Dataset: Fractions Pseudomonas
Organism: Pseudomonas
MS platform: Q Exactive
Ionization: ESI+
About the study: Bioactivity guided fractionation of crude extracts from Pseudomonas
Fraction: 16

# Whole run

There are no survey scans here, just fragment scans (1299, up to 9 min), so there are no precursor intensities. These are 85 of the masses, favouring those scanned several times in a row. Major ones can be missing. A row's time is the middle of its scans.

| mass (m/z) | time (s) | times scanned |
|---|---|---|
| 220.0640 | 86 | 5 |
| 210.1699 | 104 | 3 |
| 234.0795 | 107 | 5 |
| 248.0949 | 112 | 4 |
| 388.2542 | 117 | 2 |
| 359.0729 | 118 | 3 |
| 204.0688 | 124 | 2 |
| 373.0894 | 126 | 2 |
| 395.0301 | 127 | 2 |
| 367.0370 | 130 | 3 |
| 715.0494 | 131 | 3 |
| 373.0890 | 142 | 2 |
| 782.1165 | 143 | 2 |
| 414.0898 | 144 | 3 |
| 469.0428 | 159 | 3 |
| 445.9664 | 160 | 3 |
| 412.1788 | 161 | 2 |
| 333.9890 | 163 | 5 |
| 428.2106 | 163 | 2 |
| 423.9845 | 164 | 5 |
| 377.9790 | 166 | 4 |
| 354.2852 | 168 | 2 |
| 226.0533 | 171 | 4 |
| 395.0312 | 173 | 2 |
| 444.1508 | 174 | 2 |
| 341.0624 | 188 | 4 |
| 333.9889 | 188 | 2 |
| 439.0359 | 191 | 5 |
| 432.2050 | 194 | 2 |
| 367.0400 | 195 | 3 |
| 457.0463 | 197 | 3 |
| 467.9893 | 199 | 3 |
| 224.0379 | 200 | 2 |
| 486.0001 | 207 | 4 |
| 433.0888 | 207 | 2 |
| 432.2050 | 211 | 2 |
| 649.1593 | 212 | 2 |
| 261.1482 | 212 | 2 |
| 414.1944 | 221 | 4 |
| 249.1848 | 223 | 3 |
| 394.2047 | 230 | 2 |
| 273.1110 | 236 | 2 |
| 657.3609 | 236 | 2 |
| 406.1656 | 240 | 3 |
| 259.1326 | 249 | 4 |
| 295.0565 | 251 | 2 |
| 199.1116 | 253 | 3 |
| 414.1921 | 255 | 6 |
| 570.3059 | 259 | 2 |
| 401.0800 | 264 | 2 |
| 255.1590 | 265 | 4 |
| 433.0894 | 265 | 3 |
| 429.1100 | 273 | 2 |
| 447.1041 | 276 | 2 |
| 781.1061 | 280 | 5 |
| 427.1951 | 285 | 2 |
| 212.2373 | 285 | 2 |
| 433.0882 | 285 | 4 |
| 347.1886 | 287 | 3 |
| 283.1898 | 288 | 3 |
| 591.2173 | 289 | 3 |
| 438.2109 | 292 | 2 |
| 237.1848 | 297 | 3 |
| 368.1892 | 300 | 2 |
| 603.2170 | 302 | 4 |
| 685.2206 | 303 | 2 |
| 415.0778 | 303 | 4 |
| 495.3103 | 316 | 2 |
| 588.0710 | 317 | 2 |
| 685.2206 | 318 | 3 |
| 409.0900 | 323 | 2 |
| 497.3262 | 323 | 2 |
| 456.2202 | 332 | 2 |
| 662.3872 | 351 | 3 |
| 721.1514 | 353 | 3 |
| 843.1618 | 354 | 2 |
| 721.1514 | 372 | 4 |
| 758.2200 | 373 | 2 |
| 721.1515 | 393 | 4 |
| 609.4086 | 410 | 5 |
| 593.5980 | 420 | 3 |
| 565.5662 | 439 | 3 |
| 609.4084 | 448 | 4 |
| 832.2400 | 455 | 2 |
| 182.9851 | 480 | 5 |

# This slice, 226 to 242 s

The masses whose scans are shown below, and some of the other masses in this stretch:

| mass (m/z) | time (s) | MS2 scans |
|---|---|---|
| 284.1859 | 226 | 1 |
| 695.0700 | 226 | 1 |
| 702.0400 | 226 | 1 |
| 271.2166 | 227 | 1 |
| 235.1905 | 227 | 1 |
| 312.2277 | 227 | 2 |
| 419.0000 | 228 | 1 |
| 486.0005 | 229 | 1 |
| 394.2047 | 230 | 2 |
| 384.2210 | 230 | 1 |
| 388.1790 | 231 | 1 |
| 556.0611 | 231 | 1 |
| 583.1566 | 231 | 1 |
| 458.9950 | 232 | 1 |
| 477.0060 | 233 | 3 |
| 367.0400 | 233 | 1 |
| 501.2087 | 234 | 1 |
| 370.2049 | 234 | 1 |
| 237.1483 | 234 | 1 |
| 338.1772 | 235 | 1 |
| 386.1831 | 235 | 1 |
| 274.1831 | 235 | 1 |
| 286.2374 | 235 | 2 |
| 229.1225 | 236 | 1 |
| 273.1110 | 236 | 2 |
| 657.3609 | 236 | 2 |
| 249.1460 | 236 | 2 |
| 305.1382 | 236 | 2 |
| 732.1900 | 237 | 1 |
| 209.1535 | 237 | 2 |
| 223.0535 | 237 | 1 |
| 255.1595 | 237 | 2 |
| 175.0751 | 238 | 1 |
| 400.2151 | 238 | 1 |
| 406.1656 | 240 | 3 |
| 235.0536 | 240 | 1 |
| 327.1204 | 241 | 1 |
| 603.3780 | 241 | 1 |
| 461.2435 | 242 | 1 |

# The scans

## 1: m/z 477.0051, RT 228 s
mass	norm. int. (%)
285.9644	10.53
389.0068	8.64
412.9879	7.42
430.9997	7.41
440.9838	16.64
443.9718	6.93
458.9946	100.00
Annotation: Mass differences fit H2O to 458.9946, 2 H2O to 440.9838. Formula: undetermined. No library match.

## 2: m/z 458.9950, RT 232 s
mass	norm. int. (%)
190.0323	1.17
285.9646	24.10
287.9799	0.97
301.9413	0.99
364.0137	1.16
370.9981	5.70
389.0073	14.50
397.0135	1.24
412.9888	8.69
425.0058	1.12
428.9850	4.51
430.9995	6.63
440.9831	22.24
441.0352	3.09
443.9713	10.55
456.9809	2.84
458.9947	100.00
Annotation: Mass differences fit H2O to 440.9831, CO to 430.9995, CH2O to 428.9850, CH2O2 to 412.9888. Candidate ion formulas, none certain: C19H11N2O8S2+, score 0.23. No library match.

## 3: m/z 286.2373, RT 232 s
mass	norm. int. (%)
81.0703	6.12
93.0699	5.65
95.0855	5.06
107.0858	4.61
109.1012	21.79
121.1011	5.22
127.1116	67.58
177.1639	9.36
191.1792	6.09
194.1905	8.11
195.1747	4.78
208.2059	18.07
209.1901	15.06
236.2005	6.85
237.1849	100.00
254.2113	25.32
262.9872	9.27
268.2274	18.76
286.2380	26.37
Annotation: The ion is C16H32NO3+. Confidence 0.94.
Peaks: m/z 286.2380 precursor | m/z 268.2274 C16H30NO2+ (H2O lost) | m/z 254.2113 C15H28NO2+ (CH4O lost) | m/z 237.1849 C15H25O2+ | m/z 236.2005 C15H26NO+ | m/z 209.1901 C14H25O+ (C2H7NO2 lost) | m/z 208.2059 C14H26N+ (C2H6O3 lost) | m/z 195.1747 C13H23O+ (C3H9NO2 lost) | m/z 194.1905 C13H24N+ (C3H8O3 lost) | m/z 191.1792 C14H23+ | m/z 177.1639 C13H21+ | m/z 127.1116 C8H15O+ | m/z 121.1011 C9H13+ | m/z 109.1012 C8H13+ | m/z 107.0858 C8H11+ | m/z 95.0855 C7H11+ | m/z 93.0699 C7H9+ | m/z 81.0703 C6H9+

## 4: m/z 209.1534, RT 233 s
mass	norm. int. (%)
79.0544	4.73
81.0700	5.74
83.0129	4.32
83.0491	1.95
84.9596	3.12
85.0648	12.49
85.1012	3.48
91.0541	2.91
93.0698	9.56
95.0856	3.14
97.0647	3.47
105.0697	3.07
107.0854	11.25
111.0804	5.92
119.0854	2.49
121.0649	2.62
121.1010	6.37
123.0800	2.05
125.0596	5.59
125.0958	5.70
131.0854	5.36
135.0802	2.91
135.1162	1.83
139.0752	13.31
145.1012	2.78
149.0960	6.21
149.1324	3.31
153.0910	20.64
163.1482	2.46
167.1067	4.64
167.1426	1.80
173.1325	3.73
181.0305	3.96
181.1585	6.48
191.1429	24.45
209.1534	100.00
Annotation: The ion is C13H21O2+. Confidence 1.00.
Peaks: m/z 209.1534 precursor | m/z 191.1429 C13H19O+ (H2O lost) | m/z 181.1585 C12H21O+ (CO lost) | m/z 173.1325 C13H17+ (2 H2O lost) | m/z 167.1426 C11H19O+ (C2H2O lost) | m/z 167.1067 C10H15O2+ (C3H6 lost) | m/z 163.1482 C12H19+ (CH2O2 lost) | m/z 153.0910 C9H13O2+ (C4H8 lost) | m/z 149.1324 C11H17+ (C2H4O2 lost) | m/z 149.0960 C10H13O+ (C3H8O lost) | m/z 145.1012 C11H13+ | m/z 139.0752 C8H11O2+ (C5H10 lost) | m/z 135.1162 C10H15+ (C3H6O2 lost) | m/z 135.0802 C9H11O+ (C4H10O lost) | m/z 131.0854 C10H11+ | m/z 125.0958 C8H13O+ (C5H8O lost) | m/z 125.0596 C7H9O2+ (C6H12 lost) | m/z 123.0800 C8H11O+ (C5H10O lost) | m/z 121.1010 C9H13+ (C4H8O2 lost) | m/z 121.0649 C8H9O+ (C5H12O lost) | m/z 119.0854 C9H11+ (C4H10O2 lost) | m/z 111.0804 C7H11O+ (C6H10O lost) | m/z 107.0854 C8H11+ | m/z 105.0697 C8H9+ | m/z 97.0647 C6H9O+ | m/z 95.0856 C7H11+ | m/z 93.0698 C7H9+ | m/z 91.0541 C7H7+ | m/z 85.1012 C6H13+ | m/z 85.0648 C5H9O+ | m/z 83.0491 C5H7O+ | m/z 83.0129 C4H3O2+ | m/z 81.0700 C6H9+ | m/z 79.0544 C6H7+

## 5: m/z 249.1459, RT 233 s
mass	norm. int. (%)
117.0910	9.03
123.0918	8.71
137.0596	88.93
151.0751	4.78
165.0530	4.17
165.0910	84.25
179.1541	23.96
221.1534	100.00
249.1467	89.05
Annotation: Ion C13H22NaO3+, likely [M+Na]+ of C13H22O3; structure open. Another ion of the same compound would help confirm this. Confidence 0.88.
Peaks: m/z 249.1467 precursor | m/z 165.0910 C10H13O2+ | m/z 165.0530 C7H10NaO3+ (C6H12 lost) | m/z 151.0751 C9H11O2+ | m/z 137.0596 C8H9O2+ | m/z 117.0910 C6H13O2+

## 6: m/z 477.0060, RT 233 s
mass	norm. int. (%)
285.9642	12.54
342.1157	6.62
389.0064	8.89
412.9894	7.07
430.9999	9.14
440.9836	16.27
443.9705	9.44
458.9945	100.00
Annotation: Mass differences fit H2O to 458.9945, 2 H2O to 440.9836. Candidate ion formulas, none certain: C19H13N2O9S2+, score 0.10. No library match.

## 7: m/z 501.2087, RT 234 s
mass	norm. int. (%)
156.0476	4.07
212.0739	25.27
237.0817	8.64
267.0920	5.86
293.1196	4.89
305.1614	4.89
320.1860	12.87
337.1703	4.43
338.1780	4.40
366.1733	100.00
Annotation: Candidate ion formulas, none certain: C23H37N2O6S2+, score 0.09. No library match.

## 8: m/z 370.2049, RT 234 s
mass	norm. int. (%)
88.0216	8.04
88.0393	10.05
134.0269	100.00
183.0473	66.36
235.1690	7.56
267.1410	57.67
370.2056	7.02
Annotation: Ion C19H32NO4S+, likely [M+H]+ of C19H31NO4S; structure open. Confidence 0.95. Likely class: Carboxylic acids and derivatives.
Peaks: m/z 370.2056 precursor | m/z 267.1410 C15H23O2S+ | m/z 235.1690 C15H23O2+ | m/z 183.0473 C9H11O2S+ | m/z 134.0269 C4H8NO2S+ | m/z 88.0393 C3H6NO2+ | m/z 88.0216 C3H6NS+

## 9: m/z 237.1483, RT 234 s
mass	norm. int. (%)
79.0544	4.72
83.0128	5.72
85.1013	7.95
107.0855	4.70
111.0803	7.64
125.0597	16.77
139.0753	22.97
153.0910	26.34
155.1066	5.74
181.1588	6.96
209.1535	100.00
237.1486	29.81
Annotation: The ion is C14H21O3+. Confidence 1.00.
Peaks: m/z 237.1486 precursor | m/z 209.1535 C13H21O2+ (CO lost) | m/z 181.1588 C12H21O+ (C2O2 lost) | m/z 155.1066 C9H15O2+ (C5H6O lost) | m/z 153.0910 C9H13O2+ (C5H8O lost) | m/z 139.0753 C8H11O2+ (C6H10O lost) | m/z 125.0597 C7H9O2+ | m/z 111.0803 C7H11O+ | m/z 107.0855 C8H11+ | m/z 85.1013 C6H13+ | m/z 83.0128 C4H3O2+ | m/z 79.0544 C6H7+

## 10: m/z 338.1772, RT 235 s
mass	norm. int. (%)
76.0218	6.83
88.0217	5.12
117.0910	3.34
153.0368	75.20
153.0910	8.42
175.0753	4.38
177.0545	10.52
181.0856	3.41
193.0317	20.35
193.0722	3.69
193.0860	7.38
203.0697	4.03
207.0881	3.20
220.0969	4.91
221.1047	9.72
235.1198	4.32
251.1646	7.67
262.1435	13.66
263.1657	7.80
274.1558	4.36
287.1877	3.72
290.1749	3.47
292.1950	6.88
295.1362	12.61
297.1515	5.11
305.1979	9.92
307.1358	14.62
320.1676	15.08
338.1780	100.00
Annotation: Tentative composition C18H28NO3S+. Confidence 0.72.
Peaks: m/z 338.1780 precursor | m/z 320.1676 C18H26NO2S+ (H2O lost) | m/z 307.1358 C17H23O3S+ (CH5N lost) | m/z 305.1979 C18H27NO3+• | m/z 297.1515 C16H25O3S+ (C2H3N lost) | m/z 295.1362 C16H23O3S+ (C2H5N lost) | m/z 290.1749 C17H24NO3+ (CH4S lost) | m/z 262.1435 C15H20NO3+ (C3H8S lost) | m/z 251.1646 C15H23O3+ (C3H5NS lost) | m/z 221.1047 C12H15NO3+• | m/z 220.0969 C12H14NO3+ | m/z 203.0697 C12H11O3+ | m/z 193.0860 C11H13O3+ | m/z 193.0317 C10H9O2S+ | m/z 181.0856 C10H13O3+ | m/z 177.0545 C10H9O3+ | m/z 175.0753 C11H11O2+ | m/z 153.0910 C9H13O2+ | m/z 153.0368 C8H9OS+ | m/z 117.0910 C6H13O2+ | m/z 88.0217 C3H6NS+ | m/z 76.0218 C2H6NS+

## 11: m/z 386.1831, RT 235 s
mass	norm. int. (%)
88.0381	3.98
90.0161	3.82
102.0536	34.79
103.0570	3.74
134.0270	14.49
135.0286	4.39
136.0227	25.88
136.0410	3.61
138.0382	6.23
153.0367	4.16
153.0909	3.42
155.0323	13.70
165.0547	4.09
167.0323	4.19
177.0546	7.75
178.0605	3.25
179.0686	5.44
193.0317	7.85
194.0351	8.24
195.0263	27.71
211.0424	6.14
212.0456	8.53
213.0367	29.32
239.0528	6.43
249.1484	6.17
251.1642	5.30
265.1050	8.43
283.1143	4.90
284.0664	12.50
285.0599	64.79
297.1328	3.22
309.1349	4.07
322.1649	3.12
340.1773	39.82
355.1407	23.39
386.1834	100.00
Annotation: Mass differences fit CH5N to 355.1407, CH2O2 to 340.1773. Small ions: 153.0909 C9H13O2+. Formula: undetermined. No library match.

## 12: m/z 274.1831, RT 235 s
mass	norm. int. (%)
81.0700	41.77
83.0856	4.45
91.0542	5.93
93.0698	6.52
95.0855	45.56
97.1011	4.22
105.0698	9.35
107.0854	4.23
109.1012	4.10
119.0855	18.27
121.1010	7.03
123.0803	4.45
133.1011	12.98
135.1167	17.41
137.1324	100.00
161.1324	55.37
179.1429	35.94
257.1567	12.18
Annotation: The ion is C14H28NO2S+. Confidence 0.96.
Peaks: m/z 257.1567 C14H25O2S+ (NH3 lost) | m/z 179.1429 C12H19O+ | m/z 161.1324 C12H17+ | m/z 137.1324 C10H17+ | m/z 135.1167 C10H15+ | m/z 133.1011 C10H13+ | m/z 123.0803 C8H11O+ | m/z 121.1010 C9H13+ | m/z 119.0855 C9H11+ | m/z 109.1012 C8H13+ | m/z 107.0854 C8H11+ | m/z 105.0698 C8H9+ | m/z 97.1011 C7H13+ | m/z 95.0855 C7H11+ | m/z 93.0698 C7H9+ | m/z 91.0542 C7H7+ | m/z 83.0856 C6H11+ | m/z 81.0700 C6H9+

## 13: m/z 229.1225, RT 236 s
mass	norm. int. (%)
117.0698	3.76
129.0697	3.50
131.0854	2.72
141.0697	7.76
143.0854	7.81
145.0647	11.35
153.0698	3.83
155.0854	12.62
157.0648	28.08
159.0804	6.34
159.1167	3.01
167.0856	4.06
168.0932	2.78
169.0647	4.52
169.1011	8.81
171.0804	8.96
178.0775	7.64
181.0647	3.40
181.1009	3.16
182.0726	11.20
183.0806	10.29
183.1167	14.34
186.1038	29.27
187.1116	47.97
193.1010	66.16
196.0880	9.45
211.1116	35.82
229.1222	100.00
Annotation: The ion is C15H17O2+. Confidence 1.00.
Peaks: m/z 229.1222 precursor | m/z 211.1116 C15H15O+ (H2O lost) | m/z 196.0880 C14H12O+• | m/z 193.1010 C15H13+ (2 H2O lost) | m/z 187.1116 C13H15O+ (C2H2O lost) | m/z 186.1038 C13H14O+• | m/z 183.1167 C14H15+ (CH2O2 lost) | m/z 183.0806 C13H11O+ (C2H6O lost) | m/z 182.0726 C13H10O+• | m/z 181.1009 C14H13+ (CH4O2 lost) | m/z 181.0647 C13H9O+ | m/z 178.0775 C14H10+• | m/z 171.0804 C12H11O+ (C3H6O lost) | m/z 169.1011 C13H13+ (C2H4O2 lost) | m/z 169.0647 C12H9O+ (C3H8O lost) | m/z 167.0856 C13H11+ (C2H6O2 lost) | m/z 159.1167 C12H15+ (C3H2O2 lost) | m/z 159.0804 C11H11O+ (C4H6O lost) | m/z 157.0648 C11H9O+ (C4H8O lost) | m/z 155.0854 C12H11+ (C3H6O2 lost) | m/z 153.0698 C12H9+ (C3H8O2 lost) | m/z 145.0647 C10H9O+ (C5H8O lost) | m/z 143.0854 C11H11+ (C4H6O2 lost) | m/z 141.0697 C11H9+ (C4H8O2 lost) | m/z 131.0854 C10H11+ (C5H6O2 lost) | m/z 129.0697 C10H9+ | m/z 117.0698 C9H9+

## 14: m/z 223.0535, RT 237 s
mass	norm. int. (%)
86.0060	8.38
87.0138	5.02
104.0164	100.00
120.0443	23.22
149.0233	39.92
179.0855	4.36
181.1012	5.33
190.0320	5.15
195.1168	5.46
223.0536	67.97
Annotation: Ion C10H11N2O2S+, likely [M+H]+ of C10H10N2O2S; structure open. Confidence 0.97.
Structure candidates for C10H10N2O2S [M+H]+, most likely first: pulicatin G, NC(=O)C1CSC(c2ccccc2O)=N1: 14% | ON=CC1CSC(c2ccccc2O)=N1 (in silico): 5% | not listed: 81%
Peaks: m/z 223.0536 precursor | m/z 120.0443 C7H6NO+ | m/z 104.0164 C3H6NOS+ | m/z 86.0060 C3H4NS+

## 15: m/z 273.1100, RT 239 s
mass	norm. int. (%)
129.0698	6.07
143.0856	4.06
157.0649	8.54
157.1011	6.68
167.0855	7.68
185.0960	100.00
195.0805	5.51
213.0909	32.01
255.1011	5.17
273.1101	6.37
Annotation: Small ions: 157.1011 C12H13+, 129.0698 C10H9+. Candidate ion formulas, none certain: C14H18NaO4+, score 0.20. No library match.

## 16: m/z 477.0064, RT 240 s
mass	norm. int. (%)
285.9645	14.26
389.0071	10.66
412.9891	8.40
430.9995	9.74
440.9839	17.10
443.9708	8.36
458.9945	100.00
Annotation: Mass differences fit H2O to 458.9945, 2 H2O to 440.9839. Formula: undetermined. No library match.

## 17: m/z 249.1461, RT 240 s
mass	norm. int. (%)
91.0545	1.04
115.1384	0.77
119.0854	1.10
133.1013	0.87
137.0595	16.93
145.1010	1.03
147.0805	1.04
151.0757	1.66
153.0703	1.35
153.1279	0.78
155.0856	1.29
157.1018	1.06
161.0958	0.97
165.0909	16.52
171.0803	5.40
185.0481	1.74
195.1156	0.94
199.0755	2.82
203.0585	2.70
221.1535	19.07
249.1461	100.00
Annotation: The ion is C13H22NaO3+. Another ion of the same compound would help confirm this. Confidence 0.93.
Peaks: m/z 249.1461 precursor | m/z 165.0909 C10H13O2+ | m/z 161.0958 C11H13O+ | m/z 157.1018 C12H13+ | m/z 153.1279 C10H17O+ (C3H5NaO2 lost) | m/z 151.0757 C9H11O2+ | m/z 147.0805 C10H11O+ | m/z 145.1010 C11H13+ | m/z 137.0595 C8H9O2+ | m/z 133.1013 C10H13+ | m/z 119.0854 C9H11+ | m/z 91.0545 C7H7+

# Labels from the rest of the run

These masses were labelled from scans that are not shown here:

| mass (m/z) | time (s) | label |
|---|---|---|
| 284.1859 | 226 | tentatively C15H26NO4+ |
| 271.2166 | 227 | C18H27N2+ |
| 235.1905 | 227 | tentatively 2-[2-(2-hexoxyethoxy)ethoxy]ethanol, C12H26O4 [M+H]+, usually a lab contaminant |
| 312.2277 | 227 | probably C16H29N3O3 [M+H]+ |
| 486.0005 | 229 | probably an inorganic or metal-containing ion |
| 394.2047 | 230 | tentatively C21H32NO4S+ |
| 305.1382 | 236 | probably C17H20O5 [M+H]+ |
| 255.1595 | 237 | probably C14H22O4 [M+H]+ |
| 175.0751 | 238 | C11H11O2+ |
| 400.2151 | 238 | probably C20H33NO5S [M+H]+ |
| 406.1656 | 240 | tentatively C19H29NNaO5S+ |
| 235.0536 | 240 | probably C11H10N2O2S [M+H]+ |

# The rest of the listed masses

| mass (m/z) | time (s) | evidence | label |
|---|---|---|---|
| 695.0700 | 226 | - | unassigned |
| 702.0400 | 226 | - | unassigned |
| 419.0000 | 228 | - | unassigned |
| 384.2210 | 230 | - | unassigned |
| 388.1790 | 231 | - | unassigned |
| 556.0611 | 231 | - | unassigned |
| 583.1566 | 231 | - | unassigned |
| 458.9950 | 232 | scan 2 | unassigned |
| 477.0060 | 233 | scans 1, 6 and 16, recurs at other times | unassigned (perhaps background, or a peak's tail) |
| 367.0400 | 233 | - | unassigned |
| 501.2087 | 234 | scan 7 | unassigned |
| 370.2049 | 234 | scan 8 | probably C19H31NO4S [M+H]+ |
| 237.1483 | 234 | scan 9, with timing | probably [M+H-H2O]+ of the molecule that gives 255.1595 (C14H22O4) |
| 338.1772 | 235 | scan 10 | tentatively C18H28NO3S+ |
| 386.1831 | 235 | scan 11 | unassigned |
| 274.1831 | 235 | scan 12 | C14H28NO2S+ |
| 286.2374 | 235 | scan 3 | C16H32NO3+ |
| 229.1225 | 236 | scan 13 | C15H17O2+ |
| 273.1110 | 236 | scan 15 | unassigned |
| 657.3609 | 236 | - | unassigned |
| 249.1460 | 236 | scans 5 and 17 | probably C13H22O3 [M+Na]+ |
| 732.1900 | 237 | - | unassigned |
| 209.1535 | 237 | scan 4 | C13H21O2+ |
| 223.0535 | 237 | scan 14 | probably C10H10N2O2S [M+H]+ |
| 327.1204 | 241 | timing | probably [M+Na]+ of the molecule that gives 305.1382 (C17H20O5) |
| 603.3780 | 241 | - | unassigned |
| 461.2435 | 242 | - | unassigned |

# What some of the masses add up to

- At 236 s, 2 masses probably come from one molecule, C17H20O5: 305.1382 [M+H]+ and 327.1204 [M+Na]+.
- At 237 s, 2 masses probably come from one molecule, C14H22O4: 255.1595 [M+H]+ and 237.1483 [M+H-H2O]+.